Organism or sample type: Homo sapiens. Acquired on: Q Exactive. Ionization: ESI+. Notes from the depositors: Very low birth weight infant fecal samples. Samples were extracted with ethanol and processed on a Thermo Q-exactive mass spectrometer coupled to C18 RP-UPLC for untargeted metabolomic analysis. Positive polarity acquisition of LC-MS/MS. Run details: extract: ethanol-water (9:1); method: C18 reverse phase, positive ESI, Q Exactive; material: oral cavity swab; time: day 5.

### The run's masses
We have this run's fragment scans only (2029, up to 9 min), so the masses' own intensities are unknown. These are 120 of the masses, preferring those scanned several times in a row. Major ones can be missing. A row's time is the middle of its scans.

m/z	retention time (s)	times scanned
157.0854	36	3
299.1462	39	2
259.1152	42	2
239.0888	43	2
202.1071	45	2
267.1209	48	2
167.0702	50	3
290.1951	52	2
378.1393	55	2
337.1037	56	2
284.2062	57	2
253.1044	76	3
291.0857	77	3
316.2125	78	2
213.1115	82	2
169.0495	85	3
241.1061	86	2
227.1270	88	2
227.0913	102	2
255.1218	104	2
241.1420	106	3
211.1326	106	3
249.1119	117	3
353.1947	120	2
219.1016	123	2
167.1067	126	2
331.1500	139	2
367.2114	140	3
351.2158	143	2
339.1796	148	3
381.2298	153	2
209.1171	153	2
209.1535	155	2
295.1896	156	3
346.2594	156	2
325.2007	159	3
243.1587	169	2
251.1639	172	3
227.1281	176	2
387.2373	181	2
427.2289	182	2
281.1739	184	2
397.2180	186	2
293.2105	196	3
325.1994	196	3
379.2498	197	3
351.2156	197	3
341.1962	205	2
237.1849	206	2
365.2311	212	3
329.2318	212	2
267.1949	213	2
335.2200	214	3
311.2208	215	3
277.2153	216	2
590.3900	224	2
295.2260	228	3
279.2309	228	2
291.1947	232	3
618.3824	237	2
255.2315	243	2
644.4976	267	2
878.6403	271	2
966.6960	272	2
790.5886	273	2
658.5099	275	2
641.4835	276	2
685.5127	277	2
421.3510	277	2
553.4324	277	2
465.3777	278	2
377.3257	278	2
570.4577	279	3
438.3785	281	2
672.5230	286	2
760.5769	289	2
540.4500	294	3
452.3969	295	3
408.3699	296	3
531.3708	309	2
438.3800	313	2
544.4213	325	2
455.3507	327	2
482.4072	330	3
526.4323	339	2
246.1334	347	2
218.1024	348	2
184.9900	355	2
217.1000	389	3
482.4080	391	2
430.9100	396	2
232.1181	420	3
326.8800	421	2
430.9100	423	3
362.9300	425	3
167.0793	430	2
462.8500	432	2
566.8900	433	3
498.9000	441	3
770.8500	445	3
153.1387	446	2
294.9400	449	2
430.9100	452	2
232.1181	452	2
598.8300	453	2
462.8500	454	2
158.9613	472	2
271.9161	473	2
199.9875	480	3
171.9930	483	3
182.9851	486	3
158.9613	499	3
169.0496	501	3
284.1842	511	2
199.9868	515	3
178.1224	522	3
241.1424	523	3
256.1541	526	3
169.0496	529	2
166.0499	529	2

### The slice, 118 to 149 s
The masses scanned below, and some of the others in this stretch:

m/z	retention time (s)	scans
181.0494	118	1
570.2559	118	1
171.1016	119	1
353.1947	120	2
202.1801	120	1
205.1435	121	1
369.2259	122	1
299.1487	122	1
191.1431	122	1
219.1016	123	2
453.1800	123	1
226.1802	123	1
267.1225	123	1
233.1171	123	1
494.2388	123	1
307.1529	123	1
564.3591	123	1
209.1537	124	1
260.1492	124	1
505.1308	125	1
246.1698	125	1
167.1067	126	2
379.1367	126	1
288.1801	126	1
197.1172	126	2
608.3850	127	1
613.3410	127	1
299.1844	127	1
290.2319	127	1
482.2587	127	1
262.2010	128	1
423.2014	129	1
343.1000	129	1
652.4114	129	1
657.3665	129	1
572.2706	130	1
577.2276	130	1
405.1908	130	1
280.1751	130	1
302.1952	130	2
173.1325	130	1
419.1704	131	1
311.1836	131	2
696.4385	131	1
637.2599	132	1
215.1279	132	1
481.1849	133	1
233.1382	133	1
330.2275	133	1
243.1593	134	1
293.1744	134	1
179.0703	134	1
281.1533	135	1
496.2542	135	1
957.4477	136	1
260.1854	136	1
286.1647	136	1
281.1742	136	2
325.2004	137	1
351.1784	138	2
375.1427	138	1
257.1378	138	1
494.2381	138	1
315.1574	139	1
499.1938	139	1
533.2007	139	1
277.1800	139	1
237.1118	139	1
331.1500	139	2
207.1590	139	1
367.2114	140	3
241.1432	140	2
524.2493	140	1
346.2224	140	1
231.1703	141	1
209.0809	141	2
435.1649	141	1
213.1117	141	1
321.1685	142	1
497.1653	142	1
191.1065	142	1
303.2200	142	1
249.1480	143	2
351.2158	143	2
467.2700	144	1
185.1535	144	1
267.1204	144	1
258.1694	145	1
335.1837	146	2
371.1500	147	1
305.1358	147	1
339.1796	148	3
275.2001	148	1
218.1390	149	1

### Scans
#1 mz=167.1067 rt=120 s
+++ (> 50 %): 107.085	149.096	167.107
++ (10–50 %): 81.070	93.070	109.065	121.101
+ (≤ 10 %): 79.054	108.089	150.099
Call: Ion formula C10H15O2+; adduct and structure open.
Peak formulas, by exact mass:
  167.107 C10H15O2+ precursor
  149.096 C10H13O+ (H2O lost)
  109.065 C7H9O+ (C3H6O lost)
  107.085 C8H11+ (C2H4O2 lost)
  93.070 C7H9+ (C3H6O2 lost)
  81.070 C6H9+ (C4H6O2 lost)
  79.054 C6H7+ (C4H8O2 lost)

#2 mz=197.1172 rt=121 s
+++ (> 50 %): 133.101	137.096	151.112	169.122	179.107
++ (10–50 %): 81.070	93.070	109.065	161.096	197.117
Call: Ion formula C11H17O3+; adduct and structure open.
Peak formulas, by exact mass:
  197.117 C11H17O3+ precursor
  179.107 C11H15O2+ (H2O lost)
  169.122 C10H17O2+ (CO lost)
  161.096 C11H13O+ (2 H2O lost)
  151.112 C10H15O+ (CH2O2 lost)
  137.096 C9H13O+ (C2H4O2 lost)
  133.101 C10H13+ (CH2O2 + H2O lost)
  109.065 C7H9O+ (C4H8O2 lost)
  93.070 C7H9+
  81.070 C6H9+

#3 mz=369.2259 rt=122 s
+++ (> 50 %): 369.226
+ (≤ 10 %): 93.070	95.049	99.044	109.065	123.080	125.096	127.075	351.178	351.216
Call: Ion formula probably C20H33O6+.
Peak formulas, by exact mass:
  369.226 C20H33O6+ precursor
  351.216 C20H31O5+ (H2O lost)
  127.075 C7H11O2+
  109.065 C7H9O+
  99.044 C5H7O2+
  95.049 C6H7O+
  93.070 C7H9+

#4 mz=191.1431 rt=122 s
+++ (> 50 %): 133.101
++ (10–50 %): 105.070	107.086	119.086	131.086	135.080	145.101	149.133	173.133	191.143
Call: Ion formula C13H19O+; adduct and structure open.
Peak formulas, by exact mass:
  191.143 C13H19O+ precursor
  173.133 C13H17+ (H2O lost)
  149.133 C11H17+ (C2H2O lost)
  145.101 C11H13+ (C2H6O lost)
  133.101 C10H13+ (C3H6O lost)
  131.086 C10H11+ (C3H8O lost)
  119.086 C9H11+ (C4H8O lost)
  107.086 C8H11+ (C5H8O lost)
  105.070 C8H9+ (C5H10O lost)

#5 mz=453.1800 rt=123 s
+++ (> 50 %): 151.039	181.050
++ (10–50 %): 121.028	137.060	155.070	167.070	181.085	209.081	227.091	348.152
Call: No annotation.

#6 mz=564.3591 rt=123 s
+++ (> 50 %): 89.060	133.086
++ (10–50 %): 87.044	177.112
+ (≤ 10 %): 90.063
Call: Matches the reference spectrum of dodecaethylene glycol. Formula C24H50O13, ion [M+NH4]+, structure OCCOCCOCCOCCOCCOCCOCCOCCOCCOCCOCCOCCO.
Peak formulas, by exact mass:
  177.112 C8H17O4+
  133.086 C6H13O3+
  89.060 C4H9O2+
  87.044 C4H7O2+

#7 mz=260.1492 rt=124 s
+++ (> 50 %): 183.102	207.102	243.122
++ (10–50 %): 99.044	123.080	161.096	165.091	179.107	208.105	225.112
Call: Ion formula C12H22NO5+; adduct and structure open.
Peak formulas, by exact mass:
  243.122 C12H19O5+ (NH3 lost)
  225.112 C12H17O4+ (H2O + NH3 lost)
  207.102 C12H15O3+ (2 H2O + NH3 lost)
  183.102 C10H15O3+ (C2H7NO2 lost)
  179.107 C11H15O2+
  165.091 C10H13O2+
  161.096 C11H13O+
  99.044 C5H7O2+

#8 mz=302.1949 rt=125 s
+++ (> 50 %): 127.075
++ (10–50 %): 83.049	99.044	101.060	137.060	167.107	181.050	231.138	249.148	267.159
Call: C15H28NO5+; most likely C15H24O5 as [M+NH4]+. No structure assigned.
Chance of each structure for C15H24O5 [M+NH4]+:
  14-hydroxypentadecane-2,5,8,11-tetrone, CC(=O)CCC(=O)CCC(=O)CCC(=O)CCC(C)O (0.15)
  none of these (0.85)
Peak formulas, by exact mass:
  267.159 C15H23O4+ (H2O + NH3 lost)
  249.148 C15H21O3+ (2 H2O + NH3 lost)
  231.138 C15H19O2+
  167.107 C10H15O2+
  137.060 C8H9O2+
  127.075 C7H11O2+
  101.060 C5H9O2+
  99.044 C5H7O2+
  83.049 C5H7O+

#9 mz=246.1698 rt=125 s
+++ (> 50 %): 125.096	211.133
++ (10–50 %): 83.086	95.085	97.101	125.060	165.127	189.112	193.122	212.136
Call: C12H24NO4+; most likely C12H20O4 as [M+NH4]+. No structure assigned.
Peak formulas, by exact mass:
  211.133 C12H19O3+ (H2O + NH3 lost)
  193.122 C12H17O2+ (2 H2O + NH3 lost)
  189.112 C9H17O4+ (C3H7N lost)
  165.127 C11H17O+
  125.060 C7H9O2+
  97.101 C7H13+
  95.085 C7H11+
  83.086 C6H11+

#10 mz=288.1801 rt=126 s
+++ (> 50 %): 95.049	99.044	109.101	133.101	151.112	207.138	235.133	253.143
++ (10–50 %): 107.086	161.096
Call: C14H26NO5+; most likely C14H22O5 as [M+NH4]+. No structure assigned.
Peak formulas, by exact mass:
  253.143 C14H21O4+ (H2O + NH3 lost)
  235.133 C14H19O3+ (2 H2O + NH3 lost)
  207.138 C13H19O2+
  161.096 C11H13O+
  151.112 C10H15O+
  133.101 C10H13+
  109.101 C8H13+
  107.086 C8H11+
  99.044 C5H7O2+
  95.049 C6H7O+

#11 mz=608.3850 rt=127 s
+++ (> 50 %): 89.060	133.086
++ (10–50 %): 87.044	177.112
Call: Tentative: HO-PEG13-OH (C26H54O14, [M+NH4]+), OCCOCCOCCOCCOCCOCCOCCOCCOCCOCCOCCOCCOCCO, or a close isomer.
Peak formulas, by exact mass:
  177.112 C8H17O4+
  133.086 C6H13O3+
  89.060 C4H9O2+
  87.044 C4H7O2+

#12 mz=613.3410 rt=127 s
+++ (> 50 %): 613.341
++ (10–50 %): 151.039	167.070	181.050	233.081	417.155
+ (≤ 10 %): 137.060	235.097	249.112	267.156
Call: Appears at about the same time as scan 11, and the two masses fit one molecule, C26H54O14, as [M+NH4]+ there and [M+Na]+ here. C26H54O14, seen as [M+Na]+; assigned to HO-PEG13-OH, OCCOCCOCCOCCOCCOCCOCCOCCOCCOCCOCCOCCOCCO. Likely class: Organooxygen compounds. Another ion of the same compound would help confirm this.
Peak formulas, by exact mass:
  613.341 C26H54NaO14+ precursor
  249.112 C14H17O4+
  235.097 C13H15O4+
  233.081 C13H13O4+
  181.050 C9H9O4+
  167.070 C9H11O3+
  151.039 C8H7O3+
  137.060 C8H9O2+

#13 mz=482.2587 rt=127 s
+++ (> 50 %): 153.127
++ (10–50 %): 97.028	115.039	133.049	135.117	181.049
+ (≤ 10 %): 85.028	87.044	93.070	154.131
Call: C21H40NO11+; most likely C21H36O11 as [M+NH4]+. No structure assigned.
Chance of each structure for C21H36O11 [M+NH4]+:
  C=CC1(C)CCC(C(C)(C)OC2OC(COC3OCC(O)(CO)C3O)C(O)C(O)C2O)O1 (0.13)
  CC1(C)C2CCC(O)(COC3OC(COC4OCC(O)(CO)C4O)C(O)C(O)C3O)C1C2 (0.04)
  CC1(C)OC2(C)CCC1CC2OC1OC(COC2OCC(O)(CO)C2O)C(O)C(O)C1O (0.04)
  Linalool oxide D 3-[apiosyl-(1->6)-glucoside], C=CC1(C)CCC(OC2OC(COC3OCC(O)(CO)C3O)C(O)C(O)C2O)C(C)(C)O1 (0.04)
  none of these (0.75)
Peak formulas, by exact mass:
  181.049 C9H9O4+
  153.127 C10H17O+
  135.117 C10H15+
  133.049 C5H9O4+
  115.039 C5H7O3+
  97.028 C5H5O2+
  93.070 C7H9+
  87.044 C4H7O2+
  85.028 C4H5O2+

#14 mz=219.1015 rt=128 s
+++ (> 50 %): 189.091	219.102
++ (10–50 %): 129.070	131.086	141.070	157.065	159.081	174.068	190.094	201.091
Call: Ion formula C13H15O3+; adduct and structure open.
Peak formulas, by exact mass:
  219.102 C13H15O3+ precursor
  201.091 C13H13O2+ (H2O lost)
  189.091 C12H13O2+ (CH2O lost)
  174.068 C11H10O2+•
  159.081 C11H11O+ (C2H4O2 lost)
  157.065 C11H9O+ (C2H6O2 lost)
  141.070 C11H9+ (C2H6O3 lost)
  131.086 C10H11+ (C3H4O3 lost)
  129.070 C10H9+ (C3H6O3 lost)

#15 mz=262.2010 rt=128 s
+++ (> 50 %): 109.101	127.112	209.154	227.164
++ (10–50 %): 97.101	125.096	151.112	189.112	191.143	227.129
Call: C13H28NO4+; most likely C13H24O4 as [M+NH4]+. No structure assigned.
Chance of each structure for C13H24O4 [M+NH4]+:
  CC(=O)CCC(O)C1(C)CCC(C(C)(C)O)O1 (0.11)
  none of these (0.89)
Peak formulas, by exact mass:
  227.164 C13H23O3+ (H2O + NH3 lost)
  209.154 C13H21O2+ (2 H2O + NH3 lost)
  191.143 C13H19O+
  189.112 C9H17O4+ (C4H11N lost)
  151.112 C10H15O+
  127.112 C8H15O+
  109.101 C8H13+
  97.101 C7H13+

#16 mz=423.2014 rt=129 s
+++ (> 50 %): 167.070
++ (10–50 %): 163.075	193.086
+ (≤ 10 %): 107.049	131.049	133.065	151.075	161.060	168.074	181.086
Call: [M+H]+ of C22H30O8; best candidate, uncertain: 5,5'-Dimethoxysecoisolariciresinol, COc1cc(CC(CO)C(CO)Cc2cc(OC)c(O)c(OC)c2)cc(OC)c1O.
Chance of each structure for C22H30O8 [M+H]+:
  5,5'-Dimethoxysecoisolariciresinol, COc1cc(CC(CO)C(CO)Cc2cc(OC)c(O)c(OC)c2)cc(OC)c1O (0.56)
  COc1cc(CC(O)C(O)CC(O)CCc2cc(OC)c(O)c(OC)c2)ccc1O (0.04)
  none of these (0.40)
Peak formulas, by exact mass:
  193.086 C11H13O3+
  181.086 C10H13O3+
  167.070 C9H11O3+
  163.075 C10H11O2+
  161.060 C10H9O2+
  151.075 C9H11O2+
  133.065 C9H9O+
  131.049 C9H7O+
  107.049 C7H7O+

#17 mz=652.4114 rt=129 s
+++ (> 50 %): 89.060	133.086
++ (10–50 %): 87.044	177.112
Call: Tentative: HO-PEG14-OH (C28H58O15, [M+NH4]+), C(COCCOCCOCCOCCOCCOCCOCCOCCOCCOCCO)OCCOCCOCCO, or a close isomer.
Peak formulas, by exact mass:
  177.112 C8H17O4+
  133.086 C6H13O3+
  89.060 C4H9O2+
  87.044 C4H7O2+

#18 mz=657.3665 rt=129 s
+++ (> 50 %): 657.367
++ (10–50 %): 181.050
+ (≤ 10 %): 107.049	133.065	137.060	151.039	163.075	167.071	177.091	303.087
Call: Appears at about the same time as scan 17, and the two masses fit one molecule, C28H58O15, as [M+NH4]+ there and [M+Na]+ here. [M+Na]+ of C28H58O15, probably HO-PEG14-OH, OCCOCCOCCOCCOCCOCCOCCOCCOCCOCCOCCOCCOCCOCCO. This scan alone may not settle the call.
Chance of each structure for C28H58O15 [M+Na]+:
  HO-PEG14-OH, OCCOCCOCCOCCOCCOCCOCCOCCOCCOCCOCCOCCOCCOCCO (0.71)
  none of these (0.29)
Peak formulas, by exact mass:
  657.367 C28H58NaO15+ precursor
  303.087 C16H15O6+
  181.050 C9H9O4+
  177.091 C11H13O2+
  167.071 C9H11O3+
  163.075 C10H11O2+
  151.039 C8H7O3+
  137.060 C8H9O2+
  133.065 C9H9O+
  107.049 C7H7O+

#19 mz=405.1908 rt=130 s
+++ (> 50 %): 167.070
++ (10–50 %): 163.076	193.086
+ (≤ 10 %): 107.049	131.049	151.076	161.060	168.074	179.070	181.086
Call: Appears at about the same time as scan 16, and the two masses fit one molecule, C22H30O8, as [M+H]+ there and [M+H-H2O]+ here. The ion is then C22H29O7+.
Peak formulas, by exact mass:
  193.086 C11H13O3+
  181.086 C10H13O3+
  179.070 C10H11O3+
  167.070 C9H11O3+
  163.076 C10H11O2+
  161.060 C10H9O2+
  151.076 C9H11O2+
  131.049 C9H7O+
  107.049 C7H7O+

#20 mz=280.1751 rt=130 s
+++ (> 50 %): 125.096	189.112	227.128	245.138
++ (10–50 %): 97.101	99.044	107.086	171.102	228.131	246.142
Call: C12H26NO6+; most likely C12H22O6 as [M+NH4]+. No structure assigned.
Peak formulas, by exact mass:
  245.138 C12H21O5+ (H2O + NH3 lost)
  227.128 C12H19O4+ (2 H2O + NH3 lost)
  189.112 C9H17O4+ (C3H9NO2 lost)
  171.102 C9H15O3+
  107.086 C8H11+
  99.044 C5H7O2+
  97.101 C7H13+

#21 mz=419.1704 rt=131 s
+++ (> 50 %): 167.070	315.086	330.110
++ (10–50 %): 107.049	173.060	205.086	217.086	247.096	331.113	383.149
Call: Formula C22H26O8, ion [M+H]+. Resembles syringaresinol (COc1cc(C2OCC3C(c4cc(OC)c(O)c(OC)c4)OCC23)cc(OC)c1O) but not peak for peak; possibly an isomer.
Peak formulas, by exact mass:
  330.110 C18H18O6+•
  315.086 C17H15O6+
  247.096 C14H15O4+
  217.086 C13H13O3+
  205.086 C12H13O3+
  173.060 C11H9O2+
  167.070 C9H11O3+
  107.049 C7H7O+

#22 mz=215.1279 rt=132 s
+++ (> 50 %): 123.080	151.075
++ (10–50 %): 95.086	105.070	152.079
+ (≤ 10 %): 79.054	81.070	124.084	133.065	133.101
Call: C11H19O4+; most likely C11H18O4 as [M+H]+. No structure assigned.
Chance of each structure for C11H18O4 [M+H]+:
  COC(=O)CCC=CCCCC(=O)OC (in silico) (0.11)
  dimethyl 2-(4-methylpent-4-enyl)propanedioate, C=C(C)CCCC(C(=O)OC)C(=O)OC (0.09)
  dimethyl (Z)-3-methyloct-2-enedioate, COC(=O)C=C(C)CCCCC(=O)OC (0.04)
  none of these (0.76)
Peak formulas, by exact mass:
  151.075 C9H11O2+
  133.101 C10H13+
  133.065 C9H9O+
  105.070 C8H9+
  95.086 C7H11+
  81.070 C6H9+
  79.054 C6H7+

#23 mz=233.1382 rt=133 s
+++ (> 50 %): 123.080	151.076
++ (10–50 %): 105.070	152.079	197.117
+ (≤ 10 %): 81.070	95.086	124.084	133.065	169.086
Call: C11H21O5+; most likely C11H20O5 as [M+H]+. No structure assigned.
Peak formulas, by exact mass:
  197.117 C11H17O3+ (2 H2O lost)
  169.086 C9H13O3+
  151.076 C9H11O2+
  133.065 C9H9O+
  105.070 C8H9+
  95.086 C7H11+
  81.070 C6H9+

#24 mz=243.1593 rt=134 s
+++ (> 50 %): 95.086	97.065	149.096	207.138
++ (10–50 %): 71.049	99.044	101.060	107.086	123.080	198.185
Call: C13H23O4+; most likely C13H22O4 as [M+H]+. No structure assigned.
Peak formulas, by exact mass:
  207.138 C13H19O2+ (2 H2O lost)
  149.096 C10H13O+
  107.086 C8H11+
  101.060 C5H9O2+
  99.044 C5H7O2+
  97.065 C6H9O+
  95.086 C7H11+
  71.049 C4H7O+

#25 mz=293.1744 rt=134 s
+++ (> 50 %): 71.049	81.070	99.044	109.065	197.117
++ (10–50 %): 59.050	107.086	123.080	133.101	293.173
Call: Ion formula C17H25O4+; adduct and structure open.
Peak formulas, by exact mass:
  293.173 C17H25O4+ precursor
  197.117 C11H17O3+ (C6H8O lost)
  133.101 C10H13+
  109.065 C7H9O+
  107.086 C8H11+
  99.044 C5H7O2+
  81.070 C6H9+
  71.049 C4H7O+
  59.050 C3H7O+

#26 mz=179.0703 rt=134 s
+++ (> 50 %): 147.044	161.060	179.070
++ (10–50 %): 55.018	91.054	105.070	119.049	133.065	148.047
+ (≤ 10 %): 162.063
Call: C10H10O3, seen as [M+H]+. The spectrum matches Coniferyl aldehyde, COc1cc(C=CC=O)ccc1O (MSI level 2). Stereochemistry is not determined.
Peak formulas, by exact mass:
  179.070 C10H11O3+ precursor
  161.060 C10H9O2+ (H2O lost)
  147.044 C9H7O2+ coumaroyl acylium
  133.065 C9H9O+ (CH2O2 lost)
  119.049 C8H7O+ (C2H4O2 lost)
  105.070 C8H9+ (C2H2O3 lost)
  91.054 C7H7+ benzyl/tropylium
  55.018 C3H3O+

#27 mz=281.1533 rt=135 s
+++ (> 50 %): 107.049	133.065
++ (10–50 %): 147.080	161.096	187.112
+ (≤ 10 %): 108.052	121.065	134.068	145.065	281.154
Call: Ion formula C19H21O2+; adduct and structure open.
Peak formulas, by exact mass:
  281.154 C19H21O2+ precursor
  187.112 C13H15O+ (C6H6O lost)
  161.096 C11H13O+
  147.080 C10H11O+
  145.065 C10H9O+
  133.065 C9H9O+
  121.065 C8H9O+
  107.049 C7H7O+

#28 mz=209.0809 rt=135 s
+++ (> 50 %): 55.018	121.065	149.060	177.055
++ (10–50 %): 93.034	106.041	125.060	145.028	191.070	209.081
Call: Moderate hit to Sinapaldehyde, O(C)c1cc(C=CC=O)cc(OC)c1O; C11H12O4 as [M+H]+. The formula is firmer than the structure.
Peak formulas, by exact mass:
  209.081 C11H13O4+ precursor
  191.070 C11H11O3+ (H2O lost)
  177.055 C10H9O3+ (CH4O lost)
  149.060 C9H9O2+ (C2H4O2 lost)
  145.028 C9H5O2+
  121.065 C8H9O+ (C3H4O3 lost)
  55.018 C3H3O+

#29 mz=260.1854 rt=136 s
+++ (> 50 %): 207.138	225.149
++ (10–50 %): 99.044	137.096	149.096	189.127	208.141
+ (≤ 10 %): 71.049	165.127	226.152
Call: Elutes with scan 24, and the two masses fit one molecule, C13H22O4, as [M+H]+ there and [M+NH4]+ here. So this ion is probably C13H26NO4+.
Peak formulas, by exact mass:
  225.149 C13H21O3+ (H2O + NH3 lost)
  207.138 C13H19O2+ (2 H2O + NH3 lost)
  189.127 C13H17O+
  165.127 C11H17O+
  149.096 C10H13O+
  137.096 C9H13O+
  99.044 C5H7O2+
  71.049 C4H7O+

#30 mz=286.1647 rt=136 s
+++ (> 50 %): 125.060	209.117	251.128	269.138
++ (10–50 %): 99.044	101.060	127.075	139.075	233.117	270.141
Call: C14H24NO5+; most likely C14H20O5 as [M+NH4]+. No structure assigned.
Chance of each structure for C14H20O5 [M+NH4]+:
  CC1(C2CCC(C3(C)CCC(=O)O3)O2)CCC(=O)O1 (0.47)
  none of these (0.53)
Peak formulas, by exact mass:
  269.138 C14H21O5+ (NH3 lost)
  251.128 C14H19O4+ (H2O + NH3 lost)
  233.117 C14H17O3+ (2 H2O + NH3 lost)
  209.117 C12H17O3+ (C2H7NO2 lost)
  139.075 C8H11O2+
  127.075 C7H11O2+
  125.060 C7H9O2+
  101.060 C5H9O2+
  99.044 C5H7O2+

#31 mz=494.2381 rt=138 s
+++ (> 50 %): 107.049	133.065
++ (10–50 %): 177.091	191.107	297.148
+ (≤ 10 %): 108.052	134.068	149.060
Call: 1,7-bis(4-hydroxyphenyl)-5-[(2R,3R,4S,5S,6R)-3,4,5-trihydroxy-6-(hydroxymethyl)oxan-2-yl]oxyheptan-3-one, C25H32O9, [M+NH4]+, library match (level 2). SMILES c1(O)ccc(CCC(=O)CC(CCc2ccc(O)cc2)OC2OC(CO)C(O)C(O)C2O)cc1 Regioisomers cannot be ruled out by MS2.
Peak formulas, by exact mass:
  297.148 C19H21O3+
  191.107 C12H15O2+
  177.091 C11H13O2+
  149.060 C9H9O2+
  133.065 C9H9O+
  107.049 C7H7O+

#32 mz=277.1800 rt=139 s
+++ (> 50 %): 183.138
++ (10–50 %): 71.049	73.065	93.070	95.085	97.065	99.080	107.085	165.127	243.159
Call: Ion formula C17H25O3+; adduct and structure open.
Peak formulas, by exact mass:
  183.138 C11H19O2+ (C6H6O lost)
  165.127 C11H17O+
  107.085 C8H11+
  99.080 C6H11O+
  97.065 C6H9O+
  95.085 C7H11+
  93.070 C7H9+
  73.065 C4H9O+
  71.049 C4H7O+

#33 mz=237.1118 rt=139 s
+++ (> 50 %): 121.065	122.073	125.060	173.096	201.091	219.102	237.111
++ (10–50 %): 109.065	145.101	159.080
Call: Ion formula C13H17O4+; adduct and structure open.
Peak formulas, by exact mass:
  237.111 C13H17O4+ precursor
  219.102 C13H15O3+ (H2O lost)
  201.091 C13H13O2+ (2 H2O lost)
  173.096 C12H13O+ (CH2O2 + H2O lost)
  159.080 C11H11O+ (C2H6O3 lost)
  145.101 C11H13+ (C2H4O4 lost)
  125.060 C7H9O2+
  122.073 C8H10O+•
  121.065 C8H9O+
  109.065 C7H9O+

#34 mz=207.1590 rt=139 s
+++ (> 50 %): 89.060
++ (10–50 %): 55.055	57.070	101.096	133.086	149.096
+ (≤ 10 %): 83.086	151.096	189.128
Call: [M+H]+ of C10H22O4, probably Triethylene glycol monobutyl ether, CCCCOCCOCCOCCO.
Chance of each structure for C10H22O4 [M+H]+:
  Triethylene glycol monobutyl ether, CCCCOCCOCCOCCO (0.88)
  none of these (0.12)
Peak formulas, by exact mass:
  151.096 C6H15O4+ (C4H8 lost)
  133.086 C6H13O3+ (C4H10O lost)
  101.096 C6H13O+
  89.060 C4H9O2+
  83.086 C6H11+
  57.070 C4H9+
  55.055 C4H7+

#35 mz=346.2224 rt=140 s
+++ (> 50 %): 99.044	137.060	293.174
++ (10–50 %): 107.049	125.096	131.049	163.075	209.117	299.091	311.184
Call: C17H32NO6+; most likely C17H28O6 as [M+NH4]+. No structure assigned.
Peak formulas, by exact mass:
  311.184 C17H27O5+ (H2O + NH3 lost)
  293.174 C17H25O4+ (2 H2O + NH3 lost)
  163.075 C10H11O2+
  137.060 C8H9O2+
  131.049 C9H7O+
  107.049 C7H7O+
  99.044 C5H7O2+

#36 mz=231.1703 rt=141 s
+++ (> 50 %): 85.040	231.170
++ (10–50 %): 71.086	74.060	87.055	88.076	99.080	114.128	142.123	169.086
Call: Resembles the [M+NH4]+ spectrum of prima-1 (O=C1C2CCN(CC2)C1(CO)CO, m/z 203.1390); the precursor differs by +C2H4. So [M+NH4]+ of C11H19NO3. The link is tentative.
Peak formulas, by exact mass:
  231.170 C11H23N2O3+ precursor
  142.123 C8H16NO+ (C3H7NO2 lost)
  114.128 C7H16N+
  99.080 C6H11O+
  88.076 C4H10NO+
  87.055 C3H7N2O+
  85.040 C3H5N2O+
  71.086 C5H11+

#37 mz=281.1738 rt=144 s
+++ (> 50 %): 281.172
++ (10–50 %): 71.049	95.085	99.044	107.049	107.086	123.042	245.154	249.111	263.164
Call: Ion formula C16H25O4+; adduct and structure open. This scan alone may not settle the call.
Peak formulas, by exact mass:
  281.172 C16H25O4+ precursor
  263.164 C16H23O3+ (H2O lost)
  245.154 C16H21O2+ (2 H2O lost)
  107.086 C8H11+
  107.049 C7H7O+
  99.044 C5H7O2+
  95.085 C7H11+
  71.049 C4H7O+

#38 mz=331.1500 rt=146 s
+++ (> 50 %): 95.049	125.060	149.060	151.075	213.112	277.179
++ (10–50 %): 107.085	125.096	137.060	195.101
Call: Small ions: 107.085 C8H11+.

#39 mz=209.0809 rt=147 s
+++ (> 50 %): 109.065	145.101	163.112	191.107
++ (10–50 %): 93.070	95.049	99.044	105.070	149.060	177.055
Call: Ion formula C11H13O4+; adduct and structure open.
Peak formulas, by exact mass:
  177.055 C10H9O3+ (CH4O lost)
  149.060 C9H9O2+ (C2H4O2 lost)
  109.065 C7H9O+
  105.070 C8H9+
  99.044 C5H7O2+
  95.049 C6H7O+
  93.070 C7H9+

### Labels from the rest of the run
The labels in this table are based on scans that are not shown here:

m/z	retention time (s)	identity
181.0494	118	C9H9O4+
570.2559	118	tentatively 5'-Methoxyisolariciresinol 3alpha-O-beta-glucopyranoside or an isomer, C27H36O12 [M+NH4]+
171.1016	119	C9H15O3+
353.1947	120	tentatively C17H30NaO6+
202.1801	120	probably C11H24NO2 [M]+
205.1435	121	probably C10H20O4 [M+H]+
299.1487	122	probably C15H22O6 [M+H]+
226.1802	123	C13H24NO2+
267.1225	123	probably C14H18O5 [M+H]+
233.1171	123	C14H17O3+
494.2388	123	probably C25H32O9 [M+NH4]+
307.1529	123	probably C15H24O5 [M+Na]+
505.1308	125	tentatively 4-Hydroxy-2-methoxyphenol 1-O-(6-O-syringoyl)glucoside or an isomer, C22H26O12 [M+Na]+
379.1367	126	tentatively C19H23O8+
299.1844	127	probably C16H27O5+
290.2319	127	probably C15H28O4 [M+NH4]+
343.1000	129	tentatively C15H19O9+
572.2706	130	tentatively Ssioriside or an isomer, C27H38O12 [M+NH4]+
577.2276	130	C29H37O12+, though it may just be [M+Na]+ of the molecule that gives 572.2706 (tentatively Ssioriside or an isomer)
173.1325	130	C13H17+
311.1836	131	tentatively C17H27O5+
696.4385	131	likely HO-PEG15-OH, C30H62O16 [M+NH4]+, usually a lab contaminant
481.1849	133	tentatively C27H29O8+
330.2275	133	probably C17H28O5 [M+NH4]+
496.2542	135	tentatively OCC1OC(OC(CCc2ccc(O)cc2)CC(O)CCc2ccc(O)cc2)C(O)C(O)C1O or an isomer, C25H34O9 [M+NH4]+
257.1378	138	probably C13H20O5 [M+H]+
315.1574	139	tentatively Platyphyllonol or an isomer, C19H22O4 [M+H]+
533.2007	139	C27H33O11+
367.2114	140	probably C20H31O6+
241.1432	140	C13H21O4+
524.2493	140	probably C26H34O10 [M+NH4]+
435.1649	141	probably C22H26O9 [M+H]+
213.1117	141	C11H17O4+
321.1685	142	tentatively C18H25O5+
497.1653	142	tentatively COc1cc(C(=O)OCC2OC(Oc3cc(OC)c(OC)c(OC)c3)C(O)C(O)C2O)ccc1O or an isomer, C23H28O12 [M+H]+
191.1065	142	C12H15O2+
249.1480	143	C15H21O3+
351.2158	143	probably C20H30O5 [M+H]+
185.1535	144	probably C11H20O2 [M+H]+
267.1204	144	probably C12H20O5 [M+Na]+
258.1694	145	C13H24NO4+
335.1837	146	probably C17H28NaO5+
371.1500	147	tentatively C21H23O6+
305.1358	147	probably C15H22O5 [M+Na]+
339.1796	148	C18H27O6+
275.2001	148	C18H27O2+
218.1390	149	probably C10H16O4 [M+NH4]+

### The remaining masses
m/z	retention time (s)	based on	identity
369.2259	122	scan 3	tentatively C20H33O6+
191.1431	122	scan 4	C13H19O+
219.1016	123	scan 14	C13H15O3+
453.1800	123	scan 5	unlabelled
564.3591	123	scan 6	putatively dodecaethylene glycol, C24H50O13 [M+NH4]+, usually a lab contaminant
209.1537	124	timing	probably [M+H-2H2O]+ of the molecule that gives 262.2010 (C13H24O4)
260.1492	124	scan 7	C12H22NO5+
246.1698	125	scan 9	probably C12H20O4 [M+NH4]+
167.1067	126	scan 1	C10H15O2+
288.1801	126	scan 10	probably C14H22O5 [M+NH4]+
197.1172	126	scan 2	C11H17O3+
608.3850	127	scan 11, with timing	probably [M+NH4]+ of the molecule that gives 613.3410 (likely HO-PEG13-OH), usually a lab contaminant
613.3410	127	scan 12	likely HO-PEG13-OH, C26H54O14 [M+Na]+, usually a lab contaminant
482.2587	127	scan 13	probably C21H36O11 [M+NH4]+
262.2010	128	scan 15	probably C13H24O4 [M+NH4]+
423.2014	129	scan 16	tentatively 5,5'-Dimethoxysecoisolariciresinol, C22H30O8 [M+H]+
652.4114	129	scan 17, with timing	probably [M+NH4]+ of the molecule that gives 657.3665 (likely HO-PEG14-OH), usually a lab contaminant
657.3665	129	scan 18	likely HO-PEG14-OH, C28H58O15 [M+Na]+, usually a lab contaminant
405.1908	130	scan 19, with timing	probably [M+H-H2O]+ of the molecule that gives 423.2014 (tentatively 5,5'-Dimethoxysecoisolariciresinol)
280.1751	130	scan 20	probably C12H22O6 [M+NH4]+
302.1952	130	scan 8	probably C15H24O5 [M+NH4]+
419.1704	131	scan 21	tentatively syringaresinol or an isomer, C22H26O8 [M+H]+
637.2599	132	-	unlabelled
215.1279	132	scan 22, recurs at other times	probably C11H18O4 [M+H]+ (perhaps background, or a peak's tail)
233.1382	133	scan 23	probably C11H20O5 [M+H]+
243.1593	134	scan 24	probably C13H22O4 [M+H]+
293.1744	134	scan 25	C17H25O4+
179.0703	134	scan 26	putatively Coniferyl aldehyde, C10H10O3 [M+H]+
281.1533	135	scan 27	C19H21O2+
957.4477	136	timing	probably [2M+H]+ of the molecule that gives 496.2542 (C25H34O9)
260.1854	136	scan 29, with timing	probably [M+NH4]+ of the molecule that gives 243.1593 (C13H22O4)
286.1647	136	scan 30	probably C14H20O5 [M+NH4]+
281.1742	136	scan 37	probably C16H25O4+
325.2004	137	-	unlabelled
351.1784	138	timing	probably [M+Na]+ of the molecule that gives 346.2224 (C17H28O6)
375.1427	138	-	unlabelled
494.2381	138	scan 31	putatively 1,7-bis(4-hydroxyphenyl)-5-[(2R,3R,4S,5S,6R)-3,4,5-trihydroxy-6-(hydroxymethyl)oxan-2-yl]oxyheptan-3-one or an isomer, C25H32O9 [M+NH4]+
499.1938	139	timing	probably [M+Na]+ of the molecule that gives 494.2381 (C25H32O9)
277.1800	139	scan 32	C17H25O3+
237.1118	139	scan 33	C13H17O4+
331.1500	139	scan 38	unlabelled
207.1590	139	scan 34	likely Triethylene glycol monobutyl ether, C10H22O4 [M+H]+, usually a lab contaminant
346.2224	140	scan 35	probably C17H28O6 [M+NH4]+
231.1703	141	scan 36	probably C11H19NO3 [M+NH4]+
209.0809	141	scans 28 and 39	tentatively Sinapaldehyde or an isomer, C11H12O4 [M+H]+
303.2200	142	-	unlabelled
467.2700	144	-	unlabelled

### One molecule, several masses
- At 127 s, 2 masses probably come from one molecule, likely HO-PEG13-OH (C26H54O14), usually a lab contaminant: 613.3410 [M+Na]+ and 608.3850 [M+NH4]+.
- At 128 s, 2 masses probably come from one molecule, C13H24O4: 262.2010 [M+NH4]+ and 209.1537 [M+H-2H2O]+.
- At 129 s, 2 masses probably come from one molecule, tentatively 5,5'-Dimethoxysecoisolariciresinol (C22H30O8): 423.2014 [M+H]+ and 405.1908 [M+H-H2O]+.
- At 129 s, 2 masses probably come from one molecule, likely HO-PEG14-OH (C28H58O15), usually a lab contaminant: 657.3665 [M+Na]+ and 652.4114 [M+NH4]+.
- At 134 s, 2 masses probably come from one molecule, C13H22O4: 243.1593 [M+H]+ and 260.1854 [M+NH4]+.
- At 135 s, 2 masses probably come from one molecule, tentatively OCC1OC(OC(CCc2ccc(O)cc2)CC(O)CCc2ccc(O)cc2)C(O)C(O)C1O or an isomer (C25H34O9): 496.2542 [M+NH4]+ and 957.4477 [2M+H]+.
- At 138 s, 2 masses probably come from one molecule, putatively 1,7-bis(4-hydroxyphenyl)-5-[(2R,3R,4S,5S,6R)-3,4,5-trihydroxy-6-(hydroxymethyl)oxan-2-yl]oxyheptan-3-one or an isomer (C25H32O9): 494.2381 [M+NH4]+ and 499.1938 [M+Na]+.
- At 140 s, 2 masses probably come from one molecule, C17H28O6: 346.2224 [M+NH4]+ and 351.1784 [M+Na]+.